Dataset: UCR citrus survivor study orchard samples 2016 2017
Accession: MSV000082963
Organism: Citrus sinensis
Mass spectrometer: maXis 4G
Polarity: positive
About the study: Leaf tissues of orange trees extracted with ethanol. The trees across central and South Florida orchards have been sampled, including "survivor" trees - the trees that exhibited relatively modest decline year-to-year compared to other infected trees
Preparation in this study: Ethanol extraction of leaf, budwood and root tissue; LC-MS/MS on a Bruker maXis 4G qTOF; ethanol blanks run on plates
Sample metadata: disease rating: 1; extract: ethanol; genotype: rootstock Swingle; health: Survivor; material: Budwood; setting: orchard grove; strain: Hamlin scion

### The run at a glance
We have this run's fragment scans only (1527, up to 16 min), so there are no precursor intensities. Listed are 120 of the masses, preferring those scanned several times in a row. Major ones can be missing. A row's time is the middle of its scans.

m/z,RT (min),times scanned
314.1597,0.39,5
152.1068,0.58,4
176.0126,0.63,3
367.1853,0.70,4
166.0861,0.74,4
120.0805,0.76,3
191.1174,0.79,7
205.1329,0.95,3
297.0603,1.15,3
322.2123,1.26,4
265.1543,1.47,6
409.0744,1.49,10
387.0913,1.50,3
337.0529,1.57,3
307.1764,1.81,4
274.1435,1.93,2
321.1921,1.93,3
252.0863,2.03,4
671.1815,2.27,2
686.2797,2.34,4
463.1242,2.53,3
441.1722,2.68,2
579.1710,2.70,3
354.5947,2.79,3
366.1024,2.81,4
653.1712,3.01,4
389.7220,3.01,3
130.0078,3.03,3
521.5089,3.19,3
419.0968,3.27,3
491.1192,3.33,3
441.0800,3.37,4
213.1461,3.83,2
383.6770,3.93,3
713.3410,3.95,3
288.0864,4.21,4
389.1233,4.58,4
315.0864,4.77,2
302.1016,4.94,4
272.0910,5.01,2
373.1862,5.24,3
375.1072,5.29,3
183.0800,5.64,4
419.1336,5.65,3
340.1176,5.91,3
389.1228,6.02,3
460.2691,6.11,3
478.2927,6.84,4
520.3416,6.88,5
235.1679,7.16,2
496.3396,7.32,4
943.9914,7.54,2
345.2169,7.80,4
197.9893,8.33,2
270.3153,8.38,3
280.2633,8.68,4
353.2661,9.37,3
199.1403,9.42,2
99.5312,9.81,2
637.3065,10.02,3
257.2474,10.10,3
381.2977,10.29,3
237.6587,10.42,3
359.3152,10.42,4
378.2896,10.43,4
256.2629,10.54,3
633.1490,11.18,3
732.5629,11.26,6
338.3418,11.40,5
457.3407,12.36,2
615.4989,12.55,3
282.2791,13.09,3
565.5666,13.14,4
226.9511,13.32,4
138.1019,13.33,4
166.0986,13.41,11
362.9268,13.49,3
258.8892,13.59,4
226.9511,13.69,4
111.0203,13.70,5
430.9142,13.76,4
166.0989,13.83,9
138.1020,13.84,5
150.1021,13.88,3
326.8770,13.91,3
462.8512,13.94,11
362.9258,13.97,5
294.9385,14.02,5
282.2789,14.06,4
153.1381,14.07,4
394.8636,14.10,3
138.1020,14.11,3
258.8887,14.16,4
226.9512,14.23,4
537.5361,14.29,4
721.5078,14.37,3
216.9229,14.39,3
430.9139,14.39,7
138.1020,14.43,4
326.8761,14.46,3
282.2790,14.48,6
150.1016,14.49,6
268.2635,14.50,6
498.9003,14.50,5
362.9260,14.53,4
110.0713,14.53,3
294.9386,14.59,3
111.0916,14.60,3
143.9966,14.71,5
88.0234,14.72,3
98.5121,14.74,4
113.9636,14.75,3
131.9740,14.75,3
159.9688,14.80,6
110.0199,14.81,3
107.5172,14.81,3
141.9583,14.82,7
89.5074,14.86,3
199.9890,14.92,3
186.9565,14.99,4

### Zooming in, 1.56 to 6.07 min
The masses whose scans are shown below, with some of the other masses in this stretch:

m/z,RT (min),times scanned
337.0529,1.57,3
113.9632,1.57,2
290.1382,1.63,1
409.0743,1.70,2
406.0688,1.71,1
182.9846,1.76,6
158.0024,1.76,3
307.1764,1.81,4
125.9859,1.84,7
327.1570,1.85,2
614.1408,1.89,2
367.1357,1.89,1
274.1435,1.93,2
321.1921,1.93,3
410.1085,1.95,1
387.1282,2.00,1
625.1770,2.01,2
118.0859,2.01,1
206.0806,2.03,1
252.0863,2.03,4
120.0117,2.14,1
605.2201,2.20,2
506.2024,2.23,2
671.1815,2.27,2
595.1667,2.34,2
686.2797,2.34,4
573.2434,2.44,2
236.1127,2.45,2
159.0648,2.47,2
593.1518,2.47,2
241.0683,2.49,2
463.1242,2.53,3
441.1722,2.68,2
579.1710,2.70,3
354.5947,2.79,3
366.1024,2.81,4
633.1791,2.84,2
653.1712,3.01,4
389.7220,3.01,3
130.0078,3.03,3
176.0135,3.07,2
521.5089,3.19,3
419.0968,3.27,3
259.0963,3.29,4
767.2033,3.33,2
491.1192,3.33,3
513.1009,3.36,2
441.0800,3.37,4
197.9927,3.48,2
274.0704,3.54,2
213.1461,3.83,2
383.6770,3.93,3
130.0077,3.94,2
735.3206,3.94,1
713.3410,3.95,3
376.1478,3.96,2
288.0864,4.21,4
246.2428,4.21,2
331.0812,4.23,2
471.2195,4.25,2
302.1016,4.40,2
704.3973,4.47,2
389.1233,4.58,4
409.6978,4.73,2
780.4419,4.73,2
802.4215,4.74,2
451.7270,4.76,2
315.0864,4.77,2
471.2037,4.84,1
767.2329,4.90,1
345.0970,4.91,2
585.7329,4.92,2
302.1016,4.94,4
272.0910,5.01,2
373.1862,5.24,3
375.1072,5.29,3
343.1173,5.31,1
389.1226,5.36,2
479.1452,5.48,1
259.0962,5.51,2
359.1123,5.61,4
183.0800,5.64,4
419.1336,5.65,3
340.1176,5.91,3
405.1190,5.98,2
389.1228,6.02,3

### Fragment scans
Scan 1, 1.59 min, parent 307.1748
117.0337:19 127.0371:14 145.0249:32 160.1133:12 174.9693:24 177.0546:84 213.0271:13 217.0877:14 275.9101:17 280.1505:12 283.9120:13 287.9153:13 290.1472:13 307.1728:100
Losses from the precursor: NH3 to 290.1472.

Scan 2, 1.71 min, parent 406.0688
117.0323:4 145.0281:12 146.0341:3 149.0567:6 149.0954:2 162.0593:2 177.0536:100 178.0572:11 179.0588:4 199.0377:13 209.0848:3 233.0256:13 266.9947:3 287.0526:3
Candidate ion formulas, none certain: C17H16N3O7S+, score 0.21; C15H15F3N3O5S+, score 0.09.

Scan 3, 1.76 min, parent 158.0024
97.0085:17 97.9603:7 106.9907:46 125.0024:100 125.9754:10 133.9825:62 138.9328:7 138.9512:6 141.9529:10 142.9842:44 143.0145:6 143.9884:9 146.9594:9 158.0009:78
Reads as inorganic or metal-containing ion.

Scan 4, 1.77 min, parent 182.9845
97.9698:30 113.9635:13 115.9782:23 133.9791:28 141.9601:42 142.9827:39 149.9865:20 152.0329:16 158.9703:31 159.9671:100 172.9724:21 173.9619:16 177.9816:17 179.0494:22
Reads as inorganic or metal-containing ion. This scan alone may not settle the call.

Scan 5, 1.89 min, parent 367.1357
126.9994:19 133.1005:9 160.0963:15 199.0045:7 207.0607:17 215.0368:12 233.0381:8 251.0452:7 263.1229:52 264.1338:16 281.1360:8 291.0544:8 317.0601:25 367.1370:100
Tentative composition C16H24NaO8+. This scan alone may not settle the call.

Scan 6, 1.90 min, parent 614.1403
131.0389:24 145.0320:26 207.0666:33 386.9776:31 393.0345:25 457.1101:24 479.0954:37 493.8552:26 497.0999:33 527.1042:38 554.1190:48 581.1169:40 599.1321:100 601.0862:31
Losses from the precursor: C2H4O2 to 554.1190.

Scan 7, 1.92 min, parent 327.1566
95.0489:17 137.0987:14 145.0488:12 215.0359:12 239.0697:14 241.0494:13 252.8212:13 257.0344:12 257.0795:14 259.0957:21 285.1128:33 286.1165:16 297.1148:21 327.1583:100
Composition C20H23O4+; not identified further. This scan alone may not settle the call.

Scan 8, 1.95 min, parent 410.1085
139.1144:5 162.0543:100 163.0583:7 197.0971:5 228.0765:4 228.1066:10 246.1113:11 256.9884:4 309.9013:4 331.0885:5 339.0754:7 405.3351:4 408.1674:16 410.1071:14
Tentative composition C18H20NO10+.
Peak assignments: 162.0543 C9H8NO2+; 197.0971 C14H13O+; 246.1113 C14H16NO3+; 410.1071 precursor

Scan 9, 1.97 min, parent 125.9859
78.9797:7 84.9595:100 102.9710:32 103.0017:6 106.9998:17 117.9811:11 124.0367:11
Probably not a sample metabolite as such: calcium adduct ion, CaC3H4NO2+.

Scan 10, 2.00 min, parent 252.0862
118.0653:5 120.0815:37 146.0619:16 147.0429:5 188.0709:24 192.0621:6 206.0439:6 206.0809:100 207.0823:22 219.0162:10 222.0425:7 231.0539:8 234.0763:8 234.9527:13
[M+H]+ of C12H13NO5; best candidate, uncertain: n-carboxyacetyl-d-phenylalanine, O=C(O)CC(=O)NC(Cc1ccccc1)C(=O)O. Class: Carboxylic acids and derivatives.
Candidates for C12H13NO5 [M+H]+, with the chance of each: 69% n-carboxyacetyl-d-phenylalanine, O=C(O)CC(=O)NC(Cc1ccccc1)C(=O)O; 31% other
Peak assignments: 118.0653 C8H8N+; 120.0815 C8H10N+; 147.0429 C9H7O2+; 188.0709 C11H10NO2+ loss of CH2O2 + H2O; 206.0439 C10H8NO4+ loss of C2H6O; 206.0809 C11H12NO3+ loss of CH2O2; 234.0763 C12H12NO4+ loss of H2O

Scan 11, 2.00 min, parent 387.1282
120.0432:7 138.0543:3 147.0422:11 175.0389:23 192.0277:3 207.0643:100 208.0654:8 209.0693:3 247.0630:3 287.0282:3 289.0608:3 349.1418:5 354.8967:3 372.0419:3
Ion C17H23O10+, likely [M+H]+ of C17H22O10; structure open. This scan alone may not settle the call.
Peak assignments: 175.0389 C10H7O3+; 207.0643 C11H11O4+

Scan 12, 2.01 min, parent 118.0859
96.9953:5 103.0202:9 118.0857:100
Composition C5H12NO2+; not identified further. This scan alone may not settle the call.

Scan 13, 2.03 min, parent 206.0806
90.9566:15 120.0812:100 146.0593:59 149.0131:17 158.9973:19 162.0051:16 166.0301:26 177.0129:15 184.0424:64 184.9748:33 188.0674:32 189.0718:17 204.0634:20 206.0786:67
Losses from the precursor: C2H4O2 to 146.0593, C3H2O3 to 120.0812.

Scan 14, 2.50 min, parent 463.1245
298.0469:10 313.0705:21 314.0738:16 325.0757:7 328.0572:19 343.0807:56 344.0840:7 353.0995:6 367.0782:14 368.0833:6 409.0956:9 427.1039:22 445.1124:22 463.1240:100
Composition C22H23O11+; not identified further. Class: Flavonoids.
Peak assignments: 313.0705 C17H13O6+; 325.0757 C11H17O11+; 343.0807 C18H15O7+; 353.0995 C20H17O6+; 367.0782 C20H15O7+; 427.1039 C22H19O9+ loss of 2 H2O; 445.1124 C22H21O10+ loss of H2O; 463.1240 precursor

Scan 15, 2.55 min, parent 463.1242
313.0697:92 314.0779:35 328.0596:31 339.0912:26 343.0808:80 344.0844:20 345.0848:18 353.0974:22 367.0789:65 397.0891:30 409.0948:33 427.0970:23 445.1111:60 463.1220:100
Composition C22H23O11+; not identified further. Class: Flavonoids.
Peak assignments: 313.0697 C17H13O6+; 343.0808 C18H15O7+; 367.0789 C20H15O7+; 397.0891 C21H17O8+; 409.0948 C22H17O8+ loss of 3 H2O; 445.1111 C22H21O10+ loss of H2O; 463.1220 precursor

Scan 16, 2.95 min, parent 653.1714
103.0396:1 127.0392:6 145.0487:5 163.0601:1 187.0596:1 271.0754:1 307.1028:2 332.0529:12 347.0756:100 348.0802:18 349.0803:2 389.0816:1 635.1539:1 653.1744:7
Composition C29H33O17+; not identified further.
Peak assignments: 127.0392 C6H7O3+; 145.0487 C6H9O4+; 347.0756 C17H15O8+; 653.1744 precursor

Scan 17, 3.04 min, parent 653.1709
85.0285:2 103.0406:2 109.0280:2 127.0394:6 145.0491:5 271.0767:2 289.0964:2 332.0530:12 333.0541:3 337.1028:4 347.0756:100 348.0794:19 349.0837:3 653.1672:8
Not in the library, but it fragments like Spinacetin 3-gentiobioside (COc1cc(-c2oc3cc(O)c(OC)c(O)c3c(=O)c2OC2OC(COC3OC(CO)C(O)C(O)C3O)C(O)C(O)C2O)ccc1O) offset by -18.0106 = -H2O. That gives C29H33O17+. Suggests water lost: an anhydro form, or an in-source dehydration ion of the same compound. The link is tentative.
Peak assignments: 85.0285 C4H5O2+; 109.0280 C6H5O2+; 127.0394 C6H7O3+; 145.0491 C6H9O4+; 347.0756 C17H15O8+; 653.1672 precursor

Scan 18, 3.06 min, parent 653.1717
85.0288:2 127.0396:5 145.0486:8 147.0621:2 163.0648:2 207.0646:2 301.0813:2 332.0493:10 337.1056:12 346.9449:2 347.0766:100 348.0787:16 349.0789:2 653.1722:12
Composition C29H33O17+; not identified further.
Peak assignments: 127.0396 C6H7O3+; 145.0486 C6H9O4+; 337.1056 C20H17O5+; 347.0766 C17H15O8+; 653.1722 precursor

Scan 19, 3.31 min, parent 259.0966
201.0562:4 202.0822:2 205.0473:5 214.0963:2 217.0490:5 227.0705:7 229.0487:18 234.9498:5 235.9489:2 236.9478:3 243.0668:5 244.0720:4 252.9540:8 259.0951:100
Composition C15H15O4+; not identified further. Class: Coumarins and derivatives.
Candidates for C15H14O4 [M+H]+, with the chance of each: 22% Xanthoxyletin, COc1c2c(cc3oc(=O)ccc13)OC(C)(C)C=C2; 9% Alloxanthoxyletin, COc1cc2oc(=O)ccc2c2c1C=CC(C)(C)O2; 5% 5-Methoxyseselin, COc1cc2c(c3oc(=O)ccc13)C=CC(C)(C)O2; 3% 4-methoxy-8,8-dimethylpyrano[2,3-f]chromen-2-one, COc1cc(=O)oc2c3c(ccc12)OC(C)(C)C=C3; 61% other
Peak assignments: 201.0562 C12H9O3+ loss of C3H6O; 217.0490 C12H9O4+ loss of C3H6; 227.0705 C14H11O3+ loss of CH4O; 229.0487 C13H9O4+ loss of C2H6; 243.0668 C14H11O4+ loss of CH4; 259.0951 precursor

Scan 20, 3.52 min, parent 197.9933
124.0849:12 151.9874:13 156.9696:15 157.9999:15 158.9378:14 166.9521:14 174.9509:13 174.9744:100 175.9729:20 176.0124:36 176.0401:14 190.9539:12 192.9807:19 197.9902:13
Losses from the precursor: CH5N to 166.9521, CH2O2 to 151.9874.

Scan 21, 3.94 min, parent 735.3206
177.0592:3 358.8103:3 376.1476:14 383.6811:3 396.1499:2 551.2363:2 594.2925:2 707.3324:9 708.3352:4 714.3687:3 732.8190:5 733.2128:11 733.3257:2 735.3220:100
[M+Na]+ of C37H44N8O7; a weak lead is Citrusin II, CC1NC(=O)C2CCCN2C(=O)CNC(=O)CNC(=O)C(Cc2c[nH]c3ccccc23)NC(=O)C(Cc2ccccc2)NC(=O)C2CCCN2C1=O or something close to it. This scan alone may not settle the call.
Peak assignments: 707.3324 C36H44N8NaO6+ loss of CO; 735.3220 precursor

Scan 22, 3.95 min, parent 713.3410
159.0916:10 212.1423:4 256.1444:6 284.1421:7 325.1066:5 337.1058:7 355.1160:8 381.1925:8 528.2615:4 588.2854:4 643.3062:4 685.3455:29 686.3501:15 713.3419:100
Comes out with scan 21, and together they fit one molecule, C37H44N8O7, as [M+Na]+ there and [M+H]+ here. So this ion is probably C37H45N8O7+.
Candidates for C37H44N8O7 [M+H]+, with the chance of each: 21% CC1NC(=O)CNC(=O)CNC(=O)C(Cc2ccccc2)NC(=O)C(Cc2c[nH]c3ccccc23)NC(=O)C2CCCN2C(=O)C2CCCN2C1=O (in silico); 79% other
Peak assignments: 159.0916 C10H11N2+; 212.1423 C15H18N+; 256.1444 C15H18N3O+; 284.1421 C21H18N+; 685.3455 C36H45N8O6+ loss of CO; 713.3419 precursor

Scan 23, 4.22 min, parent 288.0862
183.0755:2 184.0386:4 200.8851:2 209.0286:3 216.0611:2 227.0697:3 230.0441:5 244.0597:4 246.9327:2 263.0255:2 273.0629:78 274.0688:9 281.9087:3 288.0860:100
Ion C15H14NO5+, likely [M+H]+ of C15H13NO5; structure open.
Peak assignments: 184.0386 C11H6NO2+; 227.0697 C14H11O3+ loss of CH3NO2; 230.0441 C12H8NO4+ loss of C3H6O; 244.0597 C13H10NO4+ loss of C2H4O; 288.0860 precursor

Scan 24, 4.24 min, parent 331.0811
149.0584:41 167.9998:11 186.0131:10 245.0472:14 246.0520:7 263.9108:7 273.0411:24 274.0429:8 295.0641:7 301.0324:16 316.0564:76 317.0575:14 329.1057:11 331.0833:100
Composition C17H15O7+; not identified further. Class: Flavonoids.
Peak assignments: 149.0584 C9H9O2+; 273.0411 C14H9O6+ loss of C3H6O; 301.0324 C15H9O7+ loss of C2H6; 331.0833 precursor

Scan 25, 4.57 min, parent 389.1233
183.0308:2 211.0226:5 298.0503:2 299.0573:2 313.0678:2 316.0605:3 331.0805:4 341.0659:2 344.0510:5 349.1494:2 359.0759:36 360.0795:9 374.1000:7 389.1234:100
Ion C20H21O8+, likely [M+H]+ of C20H20O8; structure open. Class: Flavonoids.
Peak assignments: 211.0226 C9H7O6+; 299.0573 C16H11O6+ loss of C4H10O2; 313.0678 C17H13O6+ loss of C3H8O2; 331.0805 C17H15O7+ loss of C3H6O; 341.0659 C18H13O7+; 359.0759 C18H15O8+ loss of C2H6; 389.1234 precursor

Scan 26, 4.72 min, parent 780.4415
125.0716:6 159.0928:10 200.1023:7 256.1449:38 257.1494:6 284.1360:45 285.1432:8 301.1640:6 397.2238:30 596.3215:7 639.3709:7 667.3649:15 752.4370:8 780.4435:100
Ion C39H58N9O8+, likely [M+H]+ of C39H57N9O8; structure open. Class: Carboxylic acids and derivatives.
Peak assignments: 125.0716 C6H9N2O+; 159.0928 C10H11N2+; 200.1023 C8H14N3O3+; 256.1449 C15H18N3O+; 780.4435 precursor

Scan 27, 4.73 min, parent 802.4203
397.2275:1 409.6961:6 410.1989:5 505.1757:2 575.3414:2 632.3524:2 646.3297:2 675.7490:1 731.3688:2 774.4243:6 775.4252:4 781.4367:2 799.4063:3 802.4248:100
Appears at about the same time as scan 26, and the two masses fit one molecule, C39H57N9O8, as [M+H]+ there and [M+Na]+ here. The ion is then C39H57N9NaO8+.
Peak assignments: 774.4243 C38H57N9NaO7+ loss of CO; 802.4248 precursor

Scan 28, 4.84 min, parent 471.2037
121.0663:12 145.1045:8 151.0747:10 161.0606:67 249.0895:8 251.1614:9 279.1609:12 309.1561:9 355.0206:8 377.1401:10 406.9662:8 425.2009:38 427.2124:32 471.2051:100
[M+H]+ of C26H30O8; best candidate, uncertain: Limonin, CC1(C)OC2CC(=O)OCC23C1CC(=O)C1(C)C3CCC2(C)C(c3ccoc3)OC(=O)C3OC321. Class: Steroids and steroid derivatives.
Candidates for C26H30O8 [M+H]+, with the chance of each: 61% Limonin, CC1(C)OC2CC(=O)OCC23C1CC(=O)C1(C)C3CCC2(C)C(c3ccoc3)OC(=O)C3OC321; 6% CC12COC3C1C(C)(C=CC(=O)O2)C1CCC2(C)C(c4ccoc4)OC(=O)C4OC42C1(C)C3O; 3% CC1(C)OC2CCC(=O)OC23C1CC(=O)C1(C)C3CCC2(C)C(c3ccoc3)OC(=O)C3OC321; 30% other
Peak assignments: 151.0747 C9H11O2+; 161.0606 C10H9O2+; 249.0895 C17H13O2+; 279.1609 C16H23O4+; 377.1401 C23H21O5+; 427.2124 C25H31O6+ loss of CO2; 471.2051 precursor

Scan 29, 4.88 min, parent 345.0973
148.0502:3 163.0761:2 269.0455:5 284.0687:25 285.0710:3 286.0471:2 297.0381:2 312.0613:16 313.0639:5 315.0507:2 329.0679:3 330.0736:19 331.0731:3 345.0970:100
Ion C18H17O7+, likely [M+H]+ of C18H16O7; structure open. Class: Flavonoids.
Candidates for C18H16O7 [M+H]+, with the chance of each: 50% Cirsilineol, COc1cc(-c2cc(=O)c3c(O)c(OC)c(OC)cc3o2)ccc1O; 31% Eupatorin, COc1ccc(-c2cc(=O)c3c(O)c(OC)c(OC)cc3o2)cc1O; 19% other
Peak assignments: 163.0761 C10H11O2+; 269.0455 C15H9O5+ loss of C3H8O2; 297.0381 C16H9O6+; 315.0507 C16H11O7+ loss of C2H6; 329.0679 C17H13O7+ loss of CH4; 345.0970 precursor

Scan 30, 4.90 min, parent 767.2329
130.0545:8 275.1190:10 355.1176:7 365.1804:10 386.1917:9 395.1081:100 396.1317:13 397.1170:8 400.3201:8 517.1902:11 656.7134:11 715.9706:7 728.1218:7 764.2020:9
Tentative composition C40H40NaO14+. This scan alone may not settle the call.
Peak assignments: 397.1170 C27H18NaO2+

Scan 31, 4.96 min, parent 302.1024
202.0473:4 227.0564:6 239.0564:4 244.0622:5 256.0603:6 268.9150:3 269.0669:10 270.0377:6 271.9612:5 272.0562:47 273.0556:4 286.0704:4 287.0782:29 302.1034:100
Ion C16H16NO5+, likely [M+H]+ of C16H15NO5; structure open. Class: Quinolines and derivatives.
Candidates for C16H15NO5 [M+H]+, with the chance of each: 24% Citrusinine I, COc1cc(O)c2c(=O)c3cccc(O)c3n(C)c2c1OC; 15% 1,5-dihydroxy-2,3-dimethoxy-10-methyl-9-acridone, COc1cc2c(c(O)c1OC)c(=O)c1cccc(O)c1n2C; 61% other
Peak assignments: 244.0622 C13H10NO4+ loss of C3H6O; 256.0603 C14H10NO4+ loss of C2H6O; 272.0562 C14H10NO5+ loss of C2H6; 286.0704 C15H12NO5+ loss of CH4; 302.1034 precursor

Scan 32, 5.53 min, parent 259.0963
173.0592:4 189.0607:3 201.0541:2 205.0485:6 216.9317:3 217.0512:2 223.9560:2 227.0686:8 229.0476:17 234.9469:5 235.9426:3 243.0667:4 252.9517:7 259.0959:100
Composition C15H15O4+; not identified further.
Candidates for C15H14O4 [M+H]+, with the chance of each: 8% 5-Methoxyseselin, COc1cc2c(c3oc(=O)ccc13)C=CC(C)(C)O2; 5% Xanthoxyletin, COc1c2c(cc3oc(=O)ccc13)OC(C)(C)C=C2; 87% other
Peak assignments: 173.0592 C11H9O2+ loss of C4H6O2; 201.0541 C12H9O3+ loss of C3H6O; 205.0485 C11H9O4+ loss of C4H6; 217.0512 C12H9O4+ loss of C3H6; 227.0686 C14H11O3+ loss of CH4O; 229.0476 C13H9O4+ loss of C2H6; 243.0667 C14H11O4+ loss of CH4; 259.0959 precursor

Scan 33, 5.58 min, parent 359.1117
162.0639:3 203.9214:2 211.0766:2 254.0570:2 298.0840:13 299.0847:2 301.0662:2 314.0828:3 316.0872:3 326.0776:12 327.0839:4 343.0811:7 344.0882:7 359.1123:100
Ion C19H19O7+, likely [M+H]+ of C19H18O7; structure open. Class: Flavonoids.
Candidates for C19H18O7 [M+H]+, with the chance of each: 27% COc1cc(OC)c2c(=O)c(O)c(-c3ccc(OC)c(OC)c3)oc2c1; 5% COc1cc(-c2cc(=O)c3c(O)c(C)c(O)cc3o2)cc(OC)c1OC; 4% COc1ccc(-c2oc3cc(OC)c(OC)c(O)c3c(=O)c2C)cc1O; 3% 3-hydroxy-7,3',4',5'-tetramethoxyflavone, COc1ccc2c(=O)c(O)c(-c3cc(OC)c(OC)c(OC)c3)oc2c1; 61% other
Peak assignments: 211.0766 C14H11O2+; 343.0811 C18H15O7+ loss of CH4; 359.1123 precursor

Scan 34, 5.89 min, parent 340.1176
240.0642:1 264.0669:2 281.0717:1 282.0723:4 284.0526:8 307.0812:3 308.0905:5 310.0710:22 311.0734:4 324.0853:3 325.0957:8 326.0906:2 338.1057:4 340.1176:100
Ion C19H18NO5+, likely [M+H]+ of C19H17NO5; structure open. Class: Quinolines and derivatives.
Candidates for C19H17NO5 [M+H]+, with the chance of each: 20% COc1c(O)ccc2c(=O)c3c(O)cc4c(c3[nH]c12)C=CC(C)(C)O4; 5% Citracridone III, Cn1c2c(O)c(O)ccc2c(=O)c2c(O)cc3c(c21)C=CC(C)(C)O3; 75% other
Peak assignments: 240.0642 C14H10NO3+; 264.0669 C16H10NO3+ loss of C3H8O2; 284.0526 C15H10NO5+ loss of C4H8; 308.0905 C18H14NO4+ loss of CH4O; 310.0710 C17H12NO5+ loss of C2H6; 324.0853 C18H14NO5+ loss of CH4; 340.1176 precursor

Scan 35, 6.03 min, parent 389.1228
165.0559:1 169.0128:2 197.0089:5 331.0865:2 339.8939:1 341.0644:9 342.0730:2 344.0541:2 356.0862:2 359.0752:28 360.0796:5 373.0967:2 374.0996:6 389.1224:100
Formula C20H20O8, ion [M+H]+. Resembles 5-Demethylnobiletin (COc1ccc(-c2cc(=O)c3c(O)c(OC)c(OC)c(OC)c3o2)cc1OC) but not peak for peak; possibly an isomer. Belongs to Phenylpropanoids and polyketides / Flavonoids.
Peak assignments: 165.0559 C9H9O3+; 169.0128 C7H5O5+; 197.0089 C8H5O6+; 341.0644 C18H13O7+; 359.0752 C18H15O8+ loss of C2H6; 389.1224 precursor

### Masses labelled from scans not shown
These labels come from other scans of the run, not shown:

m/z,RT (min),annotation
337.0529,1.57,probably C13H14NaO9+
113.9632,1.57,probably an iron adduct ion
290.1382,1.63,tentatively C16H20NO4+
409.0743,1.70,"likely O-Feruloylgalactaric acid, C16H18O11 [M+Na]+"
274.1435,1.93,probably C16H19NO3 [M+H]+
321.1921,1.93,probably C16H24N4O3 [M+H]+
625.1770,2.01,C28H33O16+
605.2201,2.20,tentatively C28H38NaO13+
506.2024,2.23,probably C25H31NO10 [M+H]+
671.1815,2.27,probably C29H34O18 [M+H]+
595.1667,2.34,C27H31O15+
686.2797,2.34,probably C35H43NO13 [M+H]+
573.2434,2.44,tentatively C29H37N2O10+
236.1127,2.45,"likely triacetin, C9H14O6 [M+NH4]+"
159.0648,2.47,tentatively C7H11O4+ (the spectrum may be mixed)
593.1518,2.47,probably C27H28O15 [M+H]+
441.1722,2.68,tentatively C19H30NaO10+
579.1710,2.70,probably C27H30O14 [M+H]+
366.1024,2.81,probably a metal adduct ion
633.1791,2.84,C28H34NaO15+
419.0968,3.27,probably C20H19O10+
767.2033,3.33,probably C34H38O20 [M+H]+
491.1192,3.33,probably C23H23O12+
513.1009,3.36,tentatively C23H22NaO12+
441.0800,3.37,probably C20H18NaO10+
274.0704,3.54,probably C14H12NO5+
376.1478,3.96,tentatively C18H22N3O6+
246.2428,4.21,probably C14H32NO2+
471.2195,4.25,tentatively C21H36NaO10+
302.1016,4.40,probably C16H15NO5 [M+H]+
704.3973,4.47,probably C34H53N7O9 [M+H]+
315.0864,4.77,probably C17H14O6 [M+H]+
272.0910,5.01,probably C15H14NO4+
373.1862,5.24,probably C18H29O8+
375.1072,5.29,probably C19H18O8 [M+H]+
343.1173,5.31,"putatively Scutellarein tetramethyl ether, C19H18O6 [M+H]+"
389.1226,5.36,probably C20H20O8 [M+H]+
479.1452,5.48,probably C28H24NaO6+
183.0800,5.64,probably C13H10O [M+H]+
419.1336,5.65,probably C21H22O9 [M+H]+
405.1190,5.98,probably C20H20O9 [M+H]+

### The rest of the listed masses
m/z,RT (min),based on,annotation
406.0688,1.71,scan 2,unknown
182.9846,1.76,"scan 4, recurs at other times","probably an inorganic or metal-containing ion (perhaps background, or a peak's tail)"
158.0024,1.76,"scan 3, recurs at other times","probably an inorganic or metal-containing ion (perhaps background, or a peak's tail)"
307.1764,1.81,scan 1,unknown
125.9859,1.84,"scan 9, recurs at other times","probably a calcium adduct ion (perhaps background, or a peak's tail)"
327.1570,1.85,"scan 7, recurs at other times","probably C20H23O4+ (perhaps background, or a peak's tail)"
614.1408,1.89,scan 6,unknown
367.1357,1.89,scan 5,tentatively C16H24NaO8+
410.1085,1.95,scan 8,tentatively C18H20NO10+
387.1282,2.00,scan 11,probably C17H22O10 [M+H]+
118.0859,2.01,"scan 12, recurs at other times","probably C5H12NO2+ (perhaps background, or a peak's tail)"
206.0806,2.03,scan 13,unknown
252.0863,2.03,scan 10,"tentatively n-carboxyacetyl-d-phenylalanine, C12H13NO5 [M+H]+"
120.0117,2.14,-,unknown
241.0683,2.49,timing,probably [M+Na]+ of the molecule that gives 236.1127 (likely triacetin)
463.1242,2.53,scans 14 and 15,C22H23O11+
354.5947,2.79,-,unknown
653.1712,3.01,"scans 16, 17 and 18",C29H33O17+
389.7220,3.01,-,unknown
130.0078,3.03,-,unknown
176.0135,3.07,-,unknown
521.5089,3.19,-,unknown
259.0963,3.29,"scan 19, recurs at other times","C15H15O4+ (perhaps background, or a peak's tail)"
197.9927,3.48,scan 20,unknown
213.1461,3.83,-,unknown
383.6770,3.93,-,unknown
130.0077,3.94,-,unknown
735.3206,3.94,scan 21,"tentatively Citrusin II or an isomer, C37H44N8O7 [M+Na]+"
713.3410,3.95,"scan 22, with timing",probably [M+H]+ of the molecule that gives 735.3206 (tentatively Citrusin II or an isomer)
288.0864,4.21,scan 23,probably C15H13NO5 [M+H]+
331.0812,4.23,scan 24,C17H15O7+
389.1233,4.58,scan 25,probably C20H20O8 [M+H]+
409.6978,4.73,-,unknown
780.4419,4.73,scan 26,probably C39H57N9O8 [M+H]+
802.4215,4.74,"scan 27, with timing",probably [M+Na]+ of the molecule that gives 780.4419 (C39H57N9O8)
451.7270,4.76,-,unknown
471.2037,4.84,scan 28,"tentatively Limonin, C26H30O8 [M+H]+"
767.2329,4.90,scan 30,tentatively C40H40NaO14+
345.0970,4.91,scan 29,probably C18H16O7 [M+H]+
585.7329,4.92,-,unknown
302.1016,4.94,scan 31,probably C16H15NO5 [M+H]+
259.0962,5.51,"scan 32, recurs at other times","C15H15O4+ (perhaps background, or a peak's tail)"
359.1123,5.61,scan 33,probably C19H18O7 [M+H]+
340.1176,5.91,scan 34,probably C19H17NO5 [M+H]+
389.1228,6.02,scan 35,"tentatively 5-Demethylnobiletin or an isomer, C20H20O8 [M+H]+"

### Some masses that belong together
- At 2.45 min, 2 masses probably come from one molecule, likely triacetin (C9H14O6): 236.1127 [M+NH4]+ and 241.0683 [M+Na]+.
- At 3.94 min, 2 masses probably come from one molecule, tentatively Citrusin II or an isomer (C37H44N8O7): 735.3206 [M+Na]+ and 713.3410 [M+H]+.
- At 4.73 min, 2 masses probably come from one molecule, C39H57N9O8: 780.4419 [M+H]+ and 802.4215 [M+Na]+.